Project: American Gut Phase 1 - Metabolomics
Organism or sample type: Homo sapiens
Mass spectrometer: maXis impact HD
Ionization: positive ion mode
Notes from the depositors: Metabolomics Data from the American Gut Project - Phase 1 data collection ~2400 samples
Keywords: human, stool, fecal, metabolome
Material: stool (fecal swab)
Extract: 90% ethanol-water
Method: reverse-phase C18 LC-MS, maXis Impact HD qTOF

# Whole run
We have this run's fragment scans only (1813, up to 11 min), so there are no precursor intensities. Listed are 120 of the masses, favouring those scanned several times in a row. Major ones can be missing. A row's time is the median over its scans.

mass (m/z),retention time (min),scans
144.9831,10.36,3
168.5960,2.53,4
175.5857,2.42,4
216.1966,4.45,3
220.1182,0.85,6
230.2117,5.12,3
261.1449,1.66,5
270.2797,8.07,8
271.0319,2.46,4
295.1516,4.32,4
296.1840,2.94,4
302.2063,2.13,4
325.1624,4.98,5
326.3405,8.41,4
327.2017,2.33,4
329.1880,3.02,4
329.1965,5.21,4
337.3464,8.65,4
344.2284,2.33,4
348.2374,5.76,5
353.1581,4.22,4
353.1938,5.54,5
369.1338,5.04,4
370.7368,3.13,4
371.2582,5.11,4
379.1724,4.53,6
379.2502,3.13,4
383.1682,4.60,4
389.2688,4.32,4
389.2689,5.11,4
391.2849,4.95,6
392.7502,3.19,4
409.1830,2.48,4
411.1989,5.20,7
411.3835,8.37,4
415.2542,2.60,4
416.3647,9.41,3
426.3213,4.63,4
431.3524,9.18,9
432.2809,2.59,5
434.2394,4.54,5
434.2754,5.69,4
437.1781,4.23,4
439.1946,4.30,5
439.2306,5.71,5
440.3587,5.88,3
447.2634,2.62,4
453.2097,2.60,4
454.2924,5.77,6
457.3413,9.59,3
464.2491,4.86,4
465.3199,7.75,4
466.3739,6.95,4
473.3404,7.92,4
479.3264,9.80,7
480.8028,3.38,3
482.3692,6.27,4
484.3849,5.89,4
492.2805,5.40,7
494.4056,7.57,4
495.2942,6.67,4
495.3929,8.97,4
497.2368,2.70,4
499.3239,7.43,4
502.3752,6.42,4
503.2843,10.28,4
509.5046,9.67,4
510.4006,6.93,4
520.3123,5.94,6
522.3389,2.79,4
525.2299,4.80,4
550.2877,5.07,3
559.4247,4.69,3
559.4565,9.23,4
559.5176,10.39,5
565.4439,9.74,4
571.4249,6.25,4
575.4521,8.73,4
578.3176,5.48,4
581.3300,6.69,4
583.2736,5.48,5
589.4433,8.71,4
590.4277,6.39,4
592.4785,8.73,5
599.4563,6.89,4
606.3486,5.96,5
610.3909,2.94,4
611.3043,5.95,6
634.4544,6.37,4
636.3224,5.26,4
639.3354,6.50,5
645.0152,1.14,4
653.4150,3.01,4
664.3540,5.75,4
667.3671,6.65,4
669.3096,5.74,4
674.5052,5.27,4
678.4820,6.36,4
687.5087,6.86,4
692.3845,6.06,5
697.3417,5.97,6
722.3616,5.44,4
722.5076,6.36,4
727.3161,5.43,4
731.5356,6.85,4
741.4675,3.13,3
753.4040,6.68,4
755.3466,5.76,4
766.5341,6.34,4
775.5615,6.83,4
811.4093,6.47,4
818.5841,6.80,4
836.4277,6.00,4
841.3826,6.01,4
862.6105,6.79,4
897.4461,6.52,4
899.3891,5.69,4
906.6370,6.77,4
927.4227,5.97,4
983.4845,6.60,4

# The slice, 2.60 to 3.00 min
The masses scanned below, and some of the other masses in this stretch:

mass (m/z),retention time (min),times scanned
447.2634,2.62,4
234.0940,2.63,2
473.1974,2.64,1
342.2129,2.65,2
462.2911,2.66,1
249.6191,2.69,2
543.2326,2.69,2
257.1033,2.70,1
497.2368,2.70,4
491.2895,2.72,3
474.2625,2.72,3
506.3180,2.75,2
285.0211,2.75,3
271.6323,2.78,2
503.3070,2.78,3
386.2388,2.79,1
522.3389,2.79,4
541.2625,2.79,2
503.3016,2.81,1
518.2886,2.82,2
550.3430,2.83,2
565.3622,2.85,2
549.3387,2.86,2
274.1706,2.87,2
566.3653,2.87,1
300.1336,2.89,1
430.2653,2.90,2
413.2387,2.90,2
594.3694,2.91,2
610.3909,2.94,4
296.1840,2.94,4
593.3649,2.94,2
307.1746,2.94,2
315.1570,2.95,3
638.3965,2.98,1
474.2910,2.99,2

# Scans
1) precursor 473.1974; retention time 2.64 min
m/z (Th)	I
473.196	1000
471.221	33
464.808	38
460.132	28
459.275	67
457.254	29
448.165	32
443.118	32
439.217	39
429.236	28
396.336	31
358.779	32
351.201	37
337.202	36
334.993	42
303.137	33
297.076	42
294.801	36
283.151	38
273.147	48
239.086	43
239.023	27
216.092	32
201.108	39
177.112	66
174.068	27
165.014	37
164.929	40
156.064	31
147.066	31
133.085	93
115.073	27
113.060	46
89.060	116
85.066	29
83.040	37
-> Fragments with one fitting formula: 89.060 C4H9O2+. Commonly read as 89.060 (polyethylene glycol unit), though other structures fit.

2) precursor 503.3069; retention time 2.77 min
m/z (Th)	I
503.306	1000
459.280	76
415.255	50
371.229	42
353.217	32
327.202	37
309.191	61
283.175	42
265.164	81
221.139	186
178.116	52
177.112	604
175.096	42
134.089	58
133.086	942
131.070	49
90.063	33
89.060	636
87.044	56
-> Assigned ions: 459.280 C20H43O11+, 265.164 C12H25O6+, 221.139 C10H21O5+, 131.070 C6H11O3+, 89.060 C4H9O2+, 87.044 C4H7O2+. C22H46O12, seen as [M+H]+. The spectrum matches undecaethylene glycol, OCCOCCOCCOCCOCCOCCOCCOCCOCCOCCOCCO (MSI level 2). Regioisomers cannot be ruled out by MS2.

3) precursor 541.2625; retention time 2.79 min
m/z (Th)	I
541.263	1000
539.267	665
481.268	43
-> Elutes with scan 2, and the two masses fit one molecule, C22H46O12, as [M+H]+ there and [M+K]+ here. That would make the ion C22H46KO12+.

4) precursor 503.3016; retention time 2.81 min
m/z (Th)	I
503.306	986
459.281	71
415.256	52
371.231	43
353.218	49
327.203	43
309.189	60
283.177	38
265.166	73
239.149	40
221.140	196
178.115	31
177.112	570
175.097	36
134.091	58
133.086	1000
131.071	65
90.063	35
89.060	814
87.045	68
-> Fragments with one fitting formula: 89.060 C4H9O2+, 87.045 C4H7O2+. Commonly read as 89.060 (polyethylene glycol unit), though other structures fit.

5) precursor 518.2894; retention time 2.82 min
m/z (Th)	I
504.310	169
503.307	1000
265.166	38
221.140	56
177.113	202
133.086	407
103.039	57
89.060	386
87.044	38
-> Fragments with one fitting formula: 103.039 C4H7O3+, 89.060 C4H9O2+. Commonly read as 89.060 (polyethylene glycol unit), though other structures fit.

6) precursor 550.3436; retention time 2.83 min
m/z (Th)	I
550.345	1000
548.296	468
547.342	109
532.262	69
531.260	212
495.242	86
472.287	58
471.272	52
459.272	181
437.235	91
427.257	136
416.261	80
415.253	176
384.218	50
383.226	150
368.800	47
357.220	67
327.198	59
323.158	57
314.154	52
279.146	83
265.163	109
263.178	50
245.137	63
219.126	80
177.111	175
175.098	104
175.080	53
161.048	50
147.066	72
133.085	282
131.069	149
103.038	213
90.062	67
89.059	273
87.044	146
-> Best ion formula, uncertain: C23H52NO13+.

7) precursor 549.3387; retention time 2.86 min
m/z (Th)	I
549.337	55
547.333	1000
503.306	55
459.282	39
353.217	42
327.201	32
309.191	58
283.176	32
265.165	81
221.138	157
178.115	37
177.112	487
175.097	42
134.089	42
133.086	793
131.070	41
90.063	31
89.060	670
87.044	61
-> Fragments with one fitting formula: 89.060 C4H9O2+, 87.044 C4H7O2+. Commonly read as 89.060 (polyethylene glycol unit), though other structures fit.

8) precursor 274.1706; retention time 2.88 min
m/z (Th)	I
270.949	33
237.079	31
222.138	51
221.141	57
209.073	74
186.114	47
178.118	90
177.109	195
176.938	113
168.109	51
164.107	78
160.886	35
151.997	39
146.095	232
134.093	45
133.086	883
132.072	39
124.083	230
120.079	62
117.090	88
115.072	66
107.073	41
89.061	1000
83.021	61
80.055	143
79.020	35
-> Unknown.

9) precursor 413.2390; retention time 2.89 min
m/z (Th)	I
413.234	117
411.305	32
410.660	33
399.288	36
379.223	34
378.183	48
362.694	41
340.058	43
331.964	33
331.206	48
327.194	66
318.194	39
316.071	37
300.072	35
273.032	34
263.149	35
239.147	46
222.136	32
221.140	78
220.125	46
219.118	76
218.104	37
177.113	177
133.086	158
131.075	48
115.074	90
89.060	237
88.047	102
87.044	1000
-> Likely formula C18H36O10 ([M+H]+, ion C18H37O10+). (p = 0.89).
Chance of each structure for C18H36O10 [M+H]+:
- 15% CC(=O)OCCOCCOCCOCCOCCOCCOCCOCCO (in silico)
- 8% OCCOCCOCCOC=COCCOCCOCCOCCOCCO
- 7% COC(=O)CCOCCOCCOCCOCCOCCOCCOCCO
- 70% not listed

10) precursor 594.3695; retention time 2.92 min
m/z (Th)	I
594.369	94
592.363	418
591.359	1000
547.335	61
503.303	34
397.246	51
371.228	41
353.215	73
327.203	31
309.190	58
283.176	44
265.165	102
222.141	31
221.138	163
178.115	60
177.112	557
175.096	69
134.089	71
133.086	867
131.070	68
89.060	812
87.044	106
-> Likely formula C25H52O14 ([M+NH4]+, ion C25H56NO14+). (p = 0.89). Likely class: Organooxygen compounds.
Chance of each structure for C25H52O14 [M+NH4]+:
- 8% OCCOCCOCCOCCOCCOCCOCCOCCOCCOCCOCCOCCOCO (in silico)
- 5% OCCOCCOCCOCCOCCOCCOCCOCCOCCOCCOCCOCC(O)CO (in silico)
- 87% not listed

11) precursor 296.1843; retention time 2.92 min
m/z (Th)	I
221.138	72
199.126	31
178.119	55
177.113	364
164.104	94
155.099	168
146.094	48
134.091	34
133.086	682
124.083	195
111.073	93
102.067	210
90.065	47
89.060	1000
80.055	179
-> Formula candidates: C16H26NO4+ 0.22. Fragments with one fitting formula: 89.060 C4H9O2+. Commonly read as 89.060 (polyethylene glycol unit), though other structures fit.

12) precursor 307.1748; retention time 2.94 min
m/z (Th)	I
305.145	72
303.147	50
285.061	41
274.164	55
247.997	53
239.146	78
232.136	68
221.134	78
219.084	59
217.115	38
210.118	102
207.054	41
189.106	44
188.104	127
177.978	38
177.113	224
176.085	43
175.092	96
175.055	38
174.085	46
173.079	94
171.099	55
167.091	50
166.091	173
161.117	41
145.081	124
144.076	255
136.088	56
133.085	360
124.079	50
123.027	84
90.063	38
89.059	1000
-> Formula candidates: C14H27O7+ 0.26. Fragments with one fitting formula: 144.076 C5H10N3O2+, 89.059 C4H9O2+. Commonly read as 89.059 (polyethylene glycol unit), though other structures fit.

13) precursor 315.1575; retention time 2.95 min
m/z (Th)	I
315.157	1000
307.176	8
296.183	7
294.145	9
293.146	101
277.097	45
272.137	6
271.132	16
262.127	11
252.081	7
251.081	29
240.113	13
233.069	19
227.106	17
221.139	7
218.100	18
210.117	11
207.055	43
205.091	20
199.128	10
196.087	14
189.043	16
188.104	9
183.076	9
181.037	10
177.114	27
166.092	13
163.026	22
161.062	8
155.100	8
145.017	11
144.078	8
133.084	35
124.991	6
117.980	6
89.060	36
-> Best ion formula, uncertain: C19H23O4+. A better scan would help confirm this.

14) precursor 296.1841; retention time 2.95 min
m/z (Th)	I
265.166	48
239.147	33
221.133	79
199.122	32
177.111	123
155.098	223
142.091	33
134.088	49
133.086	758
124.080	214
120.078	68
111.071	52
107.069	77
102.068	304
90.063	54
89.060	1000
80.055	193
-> Formula candidates: C16H26NO4+ 0.18. Fragments with one fitting formula: 89.060 C4H9O2+. Commonly read as 89.060 (polyethylene glycol unit), though other structures fit.

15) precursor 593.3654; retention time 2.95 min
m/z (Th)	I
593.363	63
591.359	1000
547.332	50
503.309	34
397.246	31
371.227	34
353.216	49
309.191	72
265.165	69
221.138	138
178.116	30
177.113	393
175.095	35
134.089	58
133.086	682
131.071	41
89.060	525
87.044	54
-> Fragments with one fitting formula: 89.060 C4H9O2+, 87.044 C4H7O2+. Commonly read as 89.060 (polyethylene glycol unit), though other structures fit.

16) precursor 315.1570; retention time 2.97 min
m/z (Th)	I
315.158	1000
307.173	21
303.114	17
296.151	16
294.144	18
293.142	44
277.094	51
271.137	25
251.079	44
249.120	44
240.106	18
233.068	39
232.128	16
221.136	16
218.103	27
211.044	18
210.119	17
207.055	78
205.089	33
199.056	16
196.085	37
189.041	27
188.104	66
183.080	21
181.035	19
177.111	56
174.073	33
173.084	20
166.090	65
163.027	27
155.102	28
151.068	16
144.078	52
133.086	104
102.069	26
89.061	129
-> Best ion formula, uncertain: C19H23O4+. A better scan would help confirm this.

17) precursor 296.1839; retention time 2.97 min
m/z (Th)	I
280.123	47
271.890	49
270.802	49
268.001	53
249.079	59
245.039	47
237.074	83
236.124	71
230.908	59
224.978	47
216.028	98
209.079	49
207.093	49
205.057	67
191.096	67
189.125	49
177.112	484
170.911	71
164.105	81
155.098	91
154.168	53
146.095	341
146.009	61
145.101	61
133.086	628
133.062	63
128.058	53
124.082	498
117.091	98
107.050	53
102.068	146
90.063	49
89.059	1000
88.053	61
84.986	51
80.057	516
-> Fragments with one fitting formula: 145.101 C11H13+, 89.059 C4H9O2+. Commonly read as 89.059 (polyethylene glycol unit), though other structures fit.

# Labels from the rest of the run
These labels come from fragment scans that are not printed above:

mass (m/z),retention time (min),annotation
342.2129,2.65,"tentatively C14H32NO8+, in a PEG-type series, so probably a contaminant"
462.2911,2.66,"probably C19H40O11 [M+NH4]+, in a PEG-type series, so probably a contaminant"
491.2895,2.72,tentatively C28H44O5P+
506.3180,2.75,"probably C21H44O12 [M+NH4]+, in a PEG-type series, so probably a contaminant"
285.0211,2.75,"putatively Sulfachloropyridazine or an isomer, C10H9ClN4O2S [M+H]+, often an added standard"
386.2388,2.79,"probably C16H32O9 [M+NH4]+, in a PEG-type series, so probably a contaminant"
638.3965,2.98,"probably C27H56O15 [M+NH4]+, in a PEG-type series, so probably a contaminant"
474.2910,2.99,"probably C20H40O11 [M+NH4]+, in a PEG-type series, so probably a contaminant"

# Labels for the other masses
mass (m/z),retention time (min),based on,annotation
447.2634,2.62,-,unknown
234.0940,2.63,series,"probably an ethoxylated polymer, one of a series 44.026 Da apart in neutral mass"
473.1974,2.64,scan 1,unknown
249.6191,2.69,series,"probably an ethoxylated polymer, one of a series 44.026 Da apart in neutral mass"
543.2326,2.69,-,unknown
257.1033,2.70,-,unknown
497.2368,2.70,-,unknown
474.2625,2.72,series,"probably an ethoxylated polymer, one of a series 44.026 Da apart in neutral mass"
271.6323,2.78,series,"probably an ethoxylated polymer, one of a series 44.026 Da apart in neutral mass"
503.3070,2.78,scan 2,"putatively undecaethylene glycol, C22H46O12 [M+H]+, usually a lab contaminant"
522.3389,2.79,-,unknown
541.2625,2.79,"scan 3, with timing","probably [M+K]+ of the molecule that gives 503.3070 (putatively undecaethylene glycol), usually a lab contaminant"
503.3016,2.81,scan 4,unknown
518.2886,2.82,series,"probably an ethoxylated polymer, one of a series 44.026 Da apart in neutral mass"
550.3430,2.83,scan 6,"tentatively C23H52NO13+, in a PEG-type series, so probably a contaminant"
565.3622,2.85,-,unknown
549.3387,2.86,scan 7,unknown
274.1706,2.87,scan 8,unknown
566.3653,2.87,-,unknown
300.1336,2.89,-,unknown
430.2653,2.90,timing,probably [M+NH4]+ of the molecule that gives 413.2387 (C18H36O10)
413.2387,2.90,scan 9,probably C18H36O10 [M+H]+
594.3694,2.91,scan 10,"probably C25H52O14 [M+NH4]+, in a PEG-type series, so probably a contaminant"
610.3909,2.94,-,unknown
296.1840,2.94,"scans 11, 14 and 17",unknown
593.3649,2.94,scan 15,unknown
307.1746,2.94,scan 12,unknown
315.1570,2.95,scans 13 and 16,tentatively C19H23O4+

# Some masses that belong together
- At 2.78 min, 2 masses probably come from one molecule, putatively undecaethylene glycol (C22H46O12), usually a lab contaminant: 503.3070 [M+H]+ and 541.2625 [M+K]+.
- At 2.90 min, 2 masses probably come from one molecule, C18H36O10: 413.2387 [M+H]+ and 430.2653 [M+NH4]+.